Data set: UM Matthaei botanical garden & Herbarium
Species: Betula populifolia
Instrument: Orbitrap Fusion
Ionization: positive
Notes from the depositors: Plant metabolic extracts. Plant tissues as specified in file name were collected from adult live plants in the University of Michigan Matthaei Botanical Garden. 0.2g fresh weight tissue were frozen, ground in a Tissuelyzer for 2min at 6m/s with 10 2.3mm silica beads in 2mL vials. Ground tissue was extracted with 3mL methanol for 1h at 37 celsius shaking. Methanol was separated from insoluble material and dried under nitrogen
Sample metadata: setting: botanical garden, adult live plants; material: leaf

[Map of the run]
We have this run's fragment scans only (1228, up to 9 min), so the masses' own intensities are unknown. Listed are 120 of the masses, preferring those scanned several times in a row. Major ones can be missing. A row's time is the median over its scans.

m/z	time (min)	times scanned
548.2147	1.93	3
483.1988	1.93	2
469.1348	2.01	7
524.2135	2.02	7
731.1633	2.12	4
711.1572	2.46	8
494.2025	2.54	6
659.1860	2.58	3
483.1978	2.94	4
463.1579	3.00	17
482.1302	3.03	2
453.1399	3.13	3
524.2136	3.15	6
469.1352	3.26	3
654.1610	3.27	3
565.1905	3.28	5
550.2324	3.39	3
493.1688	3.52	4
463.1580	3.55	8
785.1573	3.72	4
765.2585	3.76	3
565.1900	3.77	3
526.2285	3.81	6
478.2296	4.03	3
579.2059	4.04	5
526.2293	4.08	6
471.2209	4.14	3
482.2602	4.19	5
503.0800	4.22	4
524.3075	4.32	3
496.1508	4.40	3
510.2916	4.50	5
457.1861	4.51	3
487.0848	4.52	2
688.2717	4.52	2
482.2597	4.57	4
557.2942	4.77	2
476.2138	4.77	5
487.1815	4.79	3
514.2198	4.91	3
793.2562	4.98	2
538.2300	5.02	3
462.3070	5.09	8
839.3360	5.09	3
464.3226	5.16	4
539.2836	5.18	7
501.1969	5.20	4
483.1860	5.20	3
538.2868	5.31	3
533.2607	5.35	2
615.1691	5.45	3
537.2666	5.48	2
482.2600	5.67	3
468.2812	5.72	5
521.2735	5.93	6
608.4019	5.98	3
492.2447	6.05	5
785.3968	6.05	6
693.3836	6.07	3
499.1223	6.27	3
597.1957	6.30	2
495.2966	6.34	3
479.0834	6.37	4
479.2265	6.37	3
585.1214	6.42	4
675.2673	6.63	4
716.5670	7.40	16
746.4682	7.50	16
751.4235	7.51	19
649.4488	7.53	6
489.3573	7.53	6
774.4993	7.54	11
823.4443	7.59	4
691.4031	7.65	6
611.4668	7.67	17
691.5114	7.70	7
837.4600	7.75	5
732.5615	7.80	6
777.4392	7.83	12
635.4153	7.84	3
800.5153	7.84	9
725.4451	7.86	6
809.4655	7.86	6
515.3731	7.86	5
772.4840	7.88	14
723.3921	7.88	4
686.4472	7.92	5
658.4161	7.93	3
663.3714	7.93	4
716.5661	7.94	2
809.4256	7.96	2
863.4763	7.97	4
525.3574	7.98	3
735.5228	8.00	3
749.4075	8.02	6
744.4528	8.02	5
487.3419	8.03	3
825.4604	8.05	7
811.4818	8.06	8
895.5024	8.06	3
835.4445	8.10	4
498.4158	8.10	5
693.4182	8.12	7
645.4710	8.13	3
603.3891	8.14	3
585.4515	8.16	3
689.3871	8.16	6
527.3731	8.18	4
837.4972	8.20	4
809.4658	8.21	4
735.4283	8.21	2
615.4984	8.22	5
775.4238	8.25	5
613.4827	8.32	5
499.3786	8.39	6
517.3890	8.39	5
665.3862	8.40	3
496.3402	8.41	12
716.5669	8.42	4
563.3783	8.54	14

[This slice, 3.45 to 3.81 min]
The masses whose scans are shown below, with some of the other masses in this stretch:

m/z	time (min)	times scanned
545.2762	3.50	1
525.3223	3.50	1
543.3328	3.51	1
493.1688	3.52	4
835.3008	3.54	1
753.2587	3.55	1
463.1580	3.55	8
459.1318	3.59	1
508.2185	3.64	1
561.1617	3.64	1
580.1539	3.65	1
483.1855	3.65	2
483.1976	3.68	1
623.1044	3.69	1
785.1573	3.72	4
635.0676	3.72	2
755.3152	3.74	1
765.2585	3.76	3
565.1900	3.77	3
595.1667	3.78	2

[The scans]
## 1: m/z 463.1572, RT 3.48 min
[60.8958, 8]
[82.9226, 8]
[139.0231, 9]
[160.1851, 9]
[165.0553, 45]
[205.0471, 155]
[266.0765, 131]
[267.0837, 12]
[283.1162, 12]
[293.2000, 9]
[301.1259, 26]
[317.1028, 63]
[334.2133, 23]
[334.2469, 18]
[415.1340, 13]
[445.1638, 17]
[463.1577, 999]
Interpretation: [M+Na]+ of C21H28O10; best candidate, uncertain: COc1cc(C(O)C(CO)Oc2c(OC)cc(C(O)C(O)CO)cc2OC)ccc1O. (p = 0.70).
Peak formulas, by exact mass:
  139.0231 = C3H7O6+
  165.0553 = C9H9O3+
  205.0471 = C9H10NaO4+
  266.0765 = C11H15NaO6+•
  267.0837 = C11H16NaO6+
  283.1162 = C12H20NaO6+
  301.1259 = C12H22NaO7+
  317.1028 = C17H17O6+
  463.1577 = C21H28NaO10+ (precursor)
Ranked candidates for C21H28O10 [M+Na]+:
  70% COc1cc(C(O)C(CO)Oc2c(OC)cc(C(O)C(O)CO)cc2OC)ccc1O
  30% not listed

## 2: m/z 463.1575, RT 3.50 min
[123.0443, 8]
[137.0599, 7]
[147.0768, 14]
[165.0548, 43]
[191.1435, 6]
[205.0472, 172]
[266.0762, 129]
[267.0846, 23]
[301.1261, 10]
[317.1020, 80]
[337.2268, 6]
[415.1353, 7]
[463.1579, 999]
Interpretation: Likely COc1cc(C(O)C(CO)Oc2c(OC)cc(C(O)C(O)CO)cc2OC)ccc1O (C21H28O10, [M+Na]+). (p = 0.72).
Peak formulas, by exact mass:
  123.0443 = C7H7O2+ (*c1ccc(O)c(OC)c1)
  137.0599 = C8H9O2+
  165.0548 = C9H9O3+
  205.0472 = C9H10NaO4+
  266.0762 = C11H15NaO6+•
  267.0846 = C11H16NaO6+
  301.1261 = C12H22NaO7+
  463.1579 = C21H28NaO10+ (precursor)
Ranked candidates for C21H28O10 [M+Na]+:
  72% COc1cc(C(O)C(CO)Oc2c(OC)cc(C(O)C(O)CO)cc2OC)ccc1O
  28% not listed

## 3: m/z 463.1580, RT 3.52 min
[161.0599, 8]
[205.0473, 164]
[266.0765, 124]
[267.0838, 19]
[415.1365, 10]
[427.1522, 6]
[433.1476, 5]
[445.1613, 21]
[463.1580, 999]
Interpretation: [M+Na]+ of C21H28O10; best candidate, uncertain: COc1cc(C(O)C(CO)Oc2c(OC)cc(C(O)C(O)CO)cc2OC)ccc1O. (p = 0.60).
Peak formulas, by exact mass:
  161.0599 = C10H9O2+
  205.0473 = C9H10NaO4+
  266.0765 = C11H15NaO6+•
  267.0838 = C11H16NaO6+
  415.1365 = C20H24NaO8+ loss of CH4O2
  463.1580 = C21H28NaO10+ (precursor)
Ranked candidates for C21H28O10 [M+Na]+:
  60% COc1cc(C(O)C(CO)Oc2c(OC)cc(C(O)C(O)CO)cc2OC)ccc1O
  40% not listed

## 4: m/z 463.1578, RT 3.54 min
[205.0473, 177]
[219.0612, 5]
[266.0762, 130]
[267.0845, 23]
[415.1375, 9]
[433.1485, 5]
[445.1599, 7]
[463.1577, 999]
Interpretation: [M+Na]+ of C21H28O10; best candidate, uncertain: COc1cc(C(O)C(CO)Oc2c(OC)cc(C(O)C(O)CO)cc2OC)ccc1O. (p = 0.61).
Peak formulas, by exact mass:
  205.0473 = C9H10NaO4+
  266.0762 = C11H15NaO6+•
  267.0845 = C11H16NaO6+
  415.1375 = C20H24NaO8+ loss of CH4O2
  463.1577 = C21H28NaO10+ (precursor)
Ranked candidates for C21H28O10 [M+Na]+:
  61% COc1cc(C(O)C(CO)Oc2c(OC)cc(C(O)C(O)CO)cc2OC)ccc1O
  39% not listed

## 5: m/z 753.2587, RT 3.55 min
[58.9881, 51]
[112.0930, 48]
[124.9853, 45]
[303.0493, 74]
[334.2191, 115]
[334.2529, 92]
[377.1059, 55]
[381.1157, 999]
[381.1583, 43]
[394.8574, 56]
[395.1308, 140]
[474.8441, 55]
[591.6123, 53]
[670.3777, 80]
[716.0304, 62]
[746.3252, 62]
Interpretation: Ion formula probably C33H46NaO18+. (p = 0.79).
Peak formulas, by exact mass:
  124.9853 = C3H2NaO4+
  377.1059 = C13H22NaO11+
  381.1157 = C16H22NaO9+
  395.1308 = C17H24NaO9+

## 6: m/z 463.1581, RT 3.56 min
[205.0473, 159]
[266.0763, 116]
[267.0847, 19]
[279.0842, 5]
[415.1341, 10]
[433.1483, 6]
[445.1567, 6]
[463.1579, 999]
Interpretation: [M+Na]+ of C21H28O10; best candidate, uncertain: COc1cc(C(O)C(CO)Oc2c(OC)cc(C(O)C(O)CO)cc2OC)ccc1O. (p = 0.61).
Peak formulas, by exact mass:
  205.0473 = C9H10NaO4+
  266.0763 = C11H15NaO6+•
  267.0847 = C11H16NaO6+
  463.1579 = C21H28NaO10+ (precursor)
Ranked candidates for C21H28O10 [M+Na]+:
  61% COc1cc(C(O)C(CO)Oc2c(OC)cc(C(O)C(O)CO)cc2OC)ccc1O
  39% not listed

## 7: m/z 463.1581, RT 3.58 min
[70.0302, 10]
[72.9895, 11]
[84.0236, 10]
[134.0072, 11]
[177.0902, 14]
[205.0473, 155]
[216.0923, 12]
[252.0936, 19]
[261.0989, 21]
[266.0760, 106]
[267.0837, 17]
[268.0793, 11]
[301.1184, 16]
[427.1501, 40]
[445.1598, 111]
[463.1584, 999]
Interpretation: [M+Na]+ of C21H28O10; best candidate, uncertain: COc1cc(C(O)C(CO)Oc2c(OC)cc(C(O)C(O)CO)cc2OC)ccc1O. This scan alone may not settle the call. (p = 0.55).
Peak formulas, by exact mass:
  205.0473 = C9H10NaO4+
  252.0936 = C20H12+•
  266.0760 = C11H15NaO6+•
  267.0837 = C11H16NaO6+
  463.1584 = C21H28NaO10+ (precursor)
Ranked candidates for C21H28O10 [M+Na]+:
  55% COc1cc(C(O)C(CO)Oc2c(OC)cc(C(O)C(O)CO)cc2OC)ccc1O
  45% not listed

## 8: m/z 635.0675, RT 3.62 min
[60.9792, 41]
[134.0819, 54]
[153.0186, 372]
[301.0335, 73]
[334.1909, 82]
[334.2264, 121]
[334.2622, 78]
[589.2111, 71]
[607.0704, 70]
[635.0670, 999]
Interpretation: Ion formula probably C27H21O18+. What was isolated is the M+2 isotope of that ion.

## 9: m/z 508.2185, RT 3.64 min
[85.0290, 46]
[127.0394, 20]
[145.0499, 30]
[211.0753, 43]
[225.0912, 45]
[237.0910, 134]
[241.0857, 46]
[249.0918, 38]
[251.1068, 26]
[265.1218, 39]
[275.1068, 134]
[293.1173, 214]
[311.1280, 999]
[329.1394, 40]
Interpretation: Likely formula C25H30O10 ([M+NH4]+, ion C25H34NO10+). (p = 0.98). Likely class: Diarylheptanoids.
Peak formulas, by exact mass:
  85.0290 = C4H5O2+
  211.0753 = C14H11O2+
  225.0912 = C15H13O2+
  237.0910 = C16H13O2+
  241.0857 = C15H13O3+
  275.1068 = C19H15O2+
  311.1280 = C19H19O4+
  329.1394 = C19H21O5+

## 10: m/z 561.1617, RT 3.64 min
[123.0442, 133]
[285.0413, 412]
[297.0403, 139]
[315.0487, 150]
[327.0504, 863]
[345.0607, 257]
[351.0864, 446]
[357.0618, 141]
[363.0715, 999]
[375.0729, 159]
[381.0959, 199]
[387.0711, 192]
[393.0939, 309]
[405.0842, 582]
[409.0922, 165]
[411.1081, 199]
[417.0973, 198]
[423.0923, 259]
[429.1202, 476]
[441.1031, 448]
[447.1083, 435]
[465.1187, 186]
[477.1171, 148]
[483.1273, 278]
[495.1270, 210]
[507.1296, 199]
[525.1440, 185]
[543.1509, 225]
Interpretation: Likely formula C27H28O13 ([M+H]+, ion C27H29O13+). (p = 0.77).
Peak formulas, by exact mass:
  123.0442 = C7H7O2+
  285.0413 = C15H9O6+
  297.0403 = C16H9O6+
  327.0504 = C17H11O7+
  345.0607 = C17H13O8+
  351.0864 = C20H15O6+
  357.0618 = C18H13O8+
  363.0715 = C17H15O9+
  375.0729 = C18H15O9+
  381.0959 = C21H17O7+
  387.0711 = C19H15O9+
  405.0842 = C19H17O10+
  409.0922 = C22H17O8+
  411.1081 = C22H19O8+
  417.0973 = C24H17O7+
  423.0923 = C19H19O11+
  429.1202 = C22H21O9+
  441.1031 = C19H21O12+
  447.1083 = C25H19O8+
  465.1187 = C25H21O9+
  477.1171 = C26H21O9+
  483.1273 = C25H23O10+ loss of C2H6O3
  507.1296 = C27H23O10+ loss of 3 H2O
  543.1509 = C27H27O12+ loss of H2O

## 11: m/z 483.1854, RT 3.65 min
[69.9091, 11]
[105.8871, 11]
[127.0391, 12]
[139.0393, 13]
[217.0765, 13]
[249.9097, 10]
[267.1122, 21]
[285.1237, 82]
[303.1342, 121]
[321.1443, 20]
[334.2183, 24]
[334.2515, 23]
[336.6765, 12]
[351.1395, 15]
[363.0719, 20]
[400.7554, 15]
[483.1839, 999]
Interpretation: Ion formula probably C21H32NaO11+. This ion alone may not settle the call.

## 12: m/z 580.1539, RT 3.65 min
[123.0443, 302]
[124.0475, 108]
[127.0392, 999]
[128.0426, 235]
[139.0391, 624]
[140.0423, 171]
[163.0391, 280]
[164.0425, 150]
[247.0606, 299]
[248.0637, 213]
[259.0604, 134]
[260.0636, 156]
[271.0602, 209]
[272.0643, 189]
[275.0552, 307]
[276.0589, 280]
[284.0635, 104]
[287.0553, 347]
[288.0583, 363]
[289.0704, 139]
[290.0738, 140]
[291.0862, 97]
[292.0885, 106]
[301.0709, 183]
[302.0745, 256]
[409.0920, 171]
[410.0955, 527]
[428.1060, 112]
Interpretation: Fragments with one fitting formula: 127.0392 C6H7O3+, 123.0443 C7H7O2+.

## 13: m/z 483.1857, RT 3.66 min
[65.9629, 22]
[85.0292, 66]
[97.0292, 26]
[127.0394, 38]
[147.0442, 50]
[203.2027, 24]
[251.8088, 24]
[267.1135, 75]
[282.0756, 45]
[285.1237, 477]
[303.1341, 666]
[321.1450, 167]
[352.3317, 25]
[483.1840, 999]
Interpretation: Fragments with one fitting formula: 127.0394 C6H7O3+, 85.0292 C4H5O2+.

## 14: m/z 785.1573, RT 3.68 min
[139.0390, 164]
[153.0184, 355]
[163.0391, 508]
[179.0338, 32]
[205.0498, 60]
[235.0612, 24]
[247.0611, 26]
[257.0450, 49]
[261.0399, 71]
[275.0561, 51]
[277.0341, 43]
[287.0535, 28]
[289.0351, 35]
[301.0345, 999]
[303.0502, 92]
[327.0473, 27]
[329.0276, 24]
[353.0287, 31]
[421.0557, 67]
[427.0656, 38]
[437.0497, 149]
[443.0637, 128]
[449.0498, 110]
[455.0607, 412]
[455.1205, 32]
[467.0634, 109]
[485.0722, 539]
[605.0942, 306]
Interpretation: Likely formula C36H32O20 ([M+H]+, ion C36H33O20+). (p = 0.74).
Peak formulas, by exact mass:
  139.0390 = C7H7O3+
  153.0184 = C7H5O4+
  163.0391 = C9H7O3+
  205.0498 = C11H9O4+
  257.0450 = C14H9O5+
  261.0399 = C13H9O6+
  275.0561 = C14H11O6+
  277.0341 = C13H9O7+
  301.0345 = C15H9O7+
  303.0502 = C15H11O7+
  421.0557 = C22H13O9+
  437.0497 = C22H13O10+
  443.0637 = C21H15O11+
  449.0498 = C23H13O10+
  455.0607 = C22H15O11+
  467.0634 = C23H15O11+
  485.0722 = C23H17O12+
  605.0942 = C30H21O14+
Ranked candidates for C36H32O20 [M+H]+:
  34% Desgalloyl theaflavonin, O=c1c(OC2OC(CO)C(O)C(O)C2O)c(-c2cc(O)c(O)c(O)c2-c2c(C3Oc4cc(O)cc(O)c4CC3O)cc(O)c(O)c2O)oc2cc(O)cc(O)c12
  66% not listed

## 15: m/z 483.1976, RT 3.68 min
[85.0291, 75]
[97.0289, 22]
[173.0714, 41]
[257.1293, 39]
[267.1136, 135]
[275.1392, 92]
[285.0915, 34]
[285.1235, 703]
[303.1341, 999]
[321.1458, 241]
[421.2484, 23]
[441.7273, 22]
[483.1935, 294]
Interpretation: Likely formula C22H30N2O10 ([M+H]+, ion C22H31N2O10+). (p = 0.75).
Peak formulas, by exact mass:
  85.0291 = C4H5O2+
  173.0714 = C10H9N2O+
  275.1392 = C15H19N2O3+
  285.1235 = C16H17N2O3+
  303.1341 = C16H19N2O4+
  321.1458 = C16H21N2O5+
  483.1935 = C22H31N2O10+ (precursor)

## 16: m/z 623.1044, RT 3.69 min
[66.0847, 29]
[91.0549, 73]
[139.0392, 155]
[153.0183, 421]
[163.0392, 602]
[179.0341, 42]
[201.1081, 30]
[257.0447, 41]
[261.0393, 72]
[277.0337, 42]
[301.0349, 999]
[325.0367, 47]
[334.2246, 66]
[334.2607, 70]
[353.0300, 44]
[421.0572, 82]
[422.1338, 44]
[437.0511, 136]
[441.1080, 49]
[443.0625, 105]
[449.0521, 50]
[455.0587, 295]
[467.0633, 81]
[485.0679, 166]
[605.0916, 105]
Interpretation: Likely formula C30H22O15 ([M+H]+, ion C30H23O15+). (p = 0.92).
Peak formulas, by exact mass:
  91.0549 = C7H7+
  139.0392 = C7H7O3+
  153.0183 = C7H5O4+
  163.0392 = C9H7O3+
  179.0341 = C9H7O4+
  257.0447 = C14H9O5+
  261.0393 = C13H9O6+
  277.0337 = C13H9O7+
  301.0349 = C15H9O7+
  325.0367 = C17H9O7+
  421.0572 = C22H13O9+
  437.0511 = C22H13O10+
  443.0625 = C21H15O11+
  449.0521 = C23H13O10+
  467.0633 = C23H15O11+
  605.0916 = C30H21O14+ loss of H2O

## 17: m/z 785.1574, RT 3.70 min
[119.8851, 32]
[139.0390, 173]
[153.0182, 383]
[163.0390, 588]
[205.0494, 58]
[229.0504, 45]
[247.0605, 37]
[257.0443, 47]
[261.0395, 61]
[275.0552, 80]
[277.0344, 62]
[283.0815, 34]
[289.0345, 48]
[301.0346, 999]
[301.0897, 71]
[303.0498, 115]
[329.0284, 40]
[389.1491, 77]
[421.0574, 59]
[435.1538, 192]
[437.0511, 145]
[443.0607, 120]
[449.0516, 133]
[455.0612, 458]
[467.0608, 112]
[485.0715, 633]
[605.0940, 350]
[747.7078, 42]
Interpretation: Likely formula C36H32O20 ([M+H]+, ion C36H33O20+). (p = 0.74).
Peak formulas, by exact mass:
  139.0390 = C7H7O3+
  153.0182 = C7H5O4+
  163.0390 = C9H7O3+
  205.0494 = C11H9O4+
  229.0504 = C13H9O4+
  257.0443 = C14H9O5+
  261.0395 = C13H9O6+
  275.0552 = C14H11O6+
  277.0344 = C13H9O7+
  289.0345 = C14H9O7+
  301.0346 = C15H9O7+
  303.0498 = C15H11O7+
  329.0284 = C16H9O8+
  421.0574 = C22H13O9+
  437.0511 = C22H13O10+
  443.0607 = C21H15O11+
  449.0516 = C23H13O10+
  455.0612 = C22H15O11+
  467.0608 = C23H15O11+
  485.0715 = C23H17O12+
  605.0940 = C30H21O14+
Ranked candidates for C36H32O20 [M+H]+:
  34% Desgalloyl theaflavonin, O=c1c(OC2OC(CO)C(O)C(O)C2O)c(-c2cc(O)c(O)c(O)c2-c2c(C3Oc4cc(O)cc(O)c4CC3O)cc(O)c(O)c2O)oc2cc(O)cc(O)c12
  66% not listed

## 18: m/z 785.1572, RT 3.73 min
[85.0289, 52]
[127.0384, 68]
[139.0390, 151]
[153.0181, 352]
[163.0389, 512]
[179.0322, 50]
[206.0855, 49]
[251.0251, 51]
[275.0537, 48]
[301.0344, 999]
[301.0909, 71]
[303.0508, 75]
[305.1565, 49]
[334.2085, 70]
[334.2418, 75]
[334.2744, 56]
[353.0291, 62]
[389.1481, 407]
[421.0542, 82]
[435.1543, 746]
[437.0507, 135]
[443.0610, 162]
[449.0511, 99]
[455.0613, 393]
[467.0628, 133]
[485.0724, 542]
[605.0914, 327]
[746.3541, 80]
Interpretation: Likely formula C36H32O20 ([M+H]+, ion C36H33O20+). (p = 0.71).
Peak formulas, by exact mass:
  85.0289 = C4H5O2+
  127.0384 = C6H7O3+
  139.0390 = C7H7O3+
  153.0181 = C7H5O4+
  163.0389 = C9H7O3+
  301.0344 = C15H9O7+
  303.0508 = C15H11O7+
  421.0542 = C22H13O9+
  437.0507 = C22H13O10+
  443.0610 = C21H15O11+
  449.0511 = C23H13O10+
  455.0613 = C22H15O11+
  467.0628 = C23H15O11+
  485.0724 = C23H17O12+
  605.0914 = C30H21O14+
Ranked candidates for C36H32O20 [M+H]+:
  34% Desgalloyl theaflavonin, O=c1c(OC2OC(CO)C(O)C(O)C2O)c(-c2cc(O)c(O)c(O)c2-c2c(C3Oc4cc(O)cc(O)c4CC3O)cc(O)c(O)c2O)oc2cc(O)cc(O)c12
  66% not listed

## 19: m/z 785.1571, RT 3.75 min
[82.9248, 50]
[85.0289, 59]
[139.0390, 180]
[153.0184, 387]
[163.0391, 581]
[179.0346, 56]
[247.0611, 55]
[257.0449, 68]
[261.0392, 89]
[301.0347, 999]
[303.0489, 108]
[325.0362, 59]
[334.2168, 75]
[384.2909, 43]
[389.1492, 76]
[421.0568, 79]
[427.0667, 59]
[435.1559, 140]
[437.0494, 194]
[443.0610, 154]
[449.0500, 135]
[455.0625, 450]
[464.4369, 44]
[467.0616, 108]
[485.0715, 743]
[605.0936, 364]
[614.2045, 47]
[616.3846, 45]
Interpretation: Likely formula C36H32O20 ([M+H]+, ion C36H33O20+). (p = 0.74).
Peak formulas, by exact mass:
  85.0289 = C4H5O2+
  139.0390 = C7H7O3+
  153.0184 = C7H5O4+
  163.0391 = C9H7O3+
  179.0346 = C9H7O4+
  247.0611 = C13H11O5+
  257.0449 = C14H9O5+
  261.0392 = C13H9O6+
  301.0347 = C15H9O7+
  325.0362 = C17H9O7+
  421.0568 = C22H13O9+
  427.0667 = C21H15O10+
  437.0494 = C22H13O10+
  443.0610 = C21H15O11+
  449.0500 = C23H13O10+
  455.0625 = C22H15O11+
  467.0616 = C23H15O11+
  485.0715 = C23H17O12+
  605.0936 = C30H21O14+
Ranked candidates for C36H32O20 [M+H]+:
  34% Desgalloyl theaflavonin, O=c1c(OC2OC(CO)C(O)C(O)C2O)c(-c2cc(O)c(O)c(O)c2-c2c(C3Oc4cc(O)cc(O)c4CC3O)cc(O)c(O)c2O)oc2cc(O)cc(O)c12
  66% not listed

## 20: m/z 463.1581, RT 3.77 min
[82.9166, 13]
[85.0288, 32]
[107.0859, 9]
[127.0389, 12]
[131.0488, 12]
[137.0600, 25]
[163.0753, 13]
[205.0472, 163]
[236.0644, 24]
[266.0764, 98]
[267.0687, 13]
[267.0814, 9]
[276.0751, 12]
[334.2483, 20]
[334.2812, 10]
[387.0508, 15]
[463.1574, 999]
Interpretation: Likely formula C21H28O10 ([M+Na]+, ion C21H28NaO10+). (p = 0.89).
Peak formulas, by exact mass:
  85.0288 = C4H5O2+
  107.0859 = C8H11+
  127.0389 = C6H7O3+
  131.0488 = C9H7O+
  137.0600 = C8H9O2+
  163.0753 = C10H11O2+
  205.0472 = C9H10NaO4+
  266.0764 = C11H15NaO6+•
  267.0687 = C7H16NaO9+
  463.1574 = C21H28NaO10+ (precursor)
Ranked candidates for C21H28O10 [M+Na]+:
  10% COc1cc(C(O)C(CO)Oc2c(OC)cc(C(O)C(O)CO)cc2OC)ccc1O
  90% not listed

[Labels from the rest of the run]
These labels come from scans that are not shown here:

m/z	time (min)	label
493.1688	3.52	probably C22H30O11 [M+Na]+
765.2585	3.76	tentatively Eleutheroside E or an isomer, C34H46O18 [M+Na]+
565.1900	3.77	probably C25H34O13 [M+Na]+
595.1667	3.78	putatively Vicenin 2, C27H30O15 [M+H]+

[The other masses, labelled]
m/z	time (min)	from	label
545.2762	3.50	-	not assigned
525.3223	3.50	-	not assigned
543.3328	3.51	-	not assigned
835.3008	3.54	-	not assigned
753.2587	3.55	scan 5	tentatively C33H46NaO18+
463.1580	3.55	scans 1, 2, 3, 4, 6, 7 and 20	likely COc1cc(C(O)C(CO)Oc2c(OC)cc(C(O)C(O)CO)cc2OC)ccc1O, C21H28O10 [M+Na]+
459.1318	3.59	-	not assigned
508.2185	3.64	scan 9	probably C25H30O10 [M+NH4]+
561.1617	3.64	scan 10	probably C27H28O13 [M+H]+
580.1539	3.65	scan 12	not assigned
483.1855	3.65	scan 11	tentatively C21H32NaO11+
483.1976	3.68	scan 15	probably C22H30N2O10 [M+H]+
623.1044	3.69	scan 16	probably C30H22O15 [M+H]+
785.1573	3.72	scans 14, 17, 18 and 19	probably C36H32O20 [M+H]+
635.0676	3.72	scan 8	perhaps an isotope peak of C27H21O18+
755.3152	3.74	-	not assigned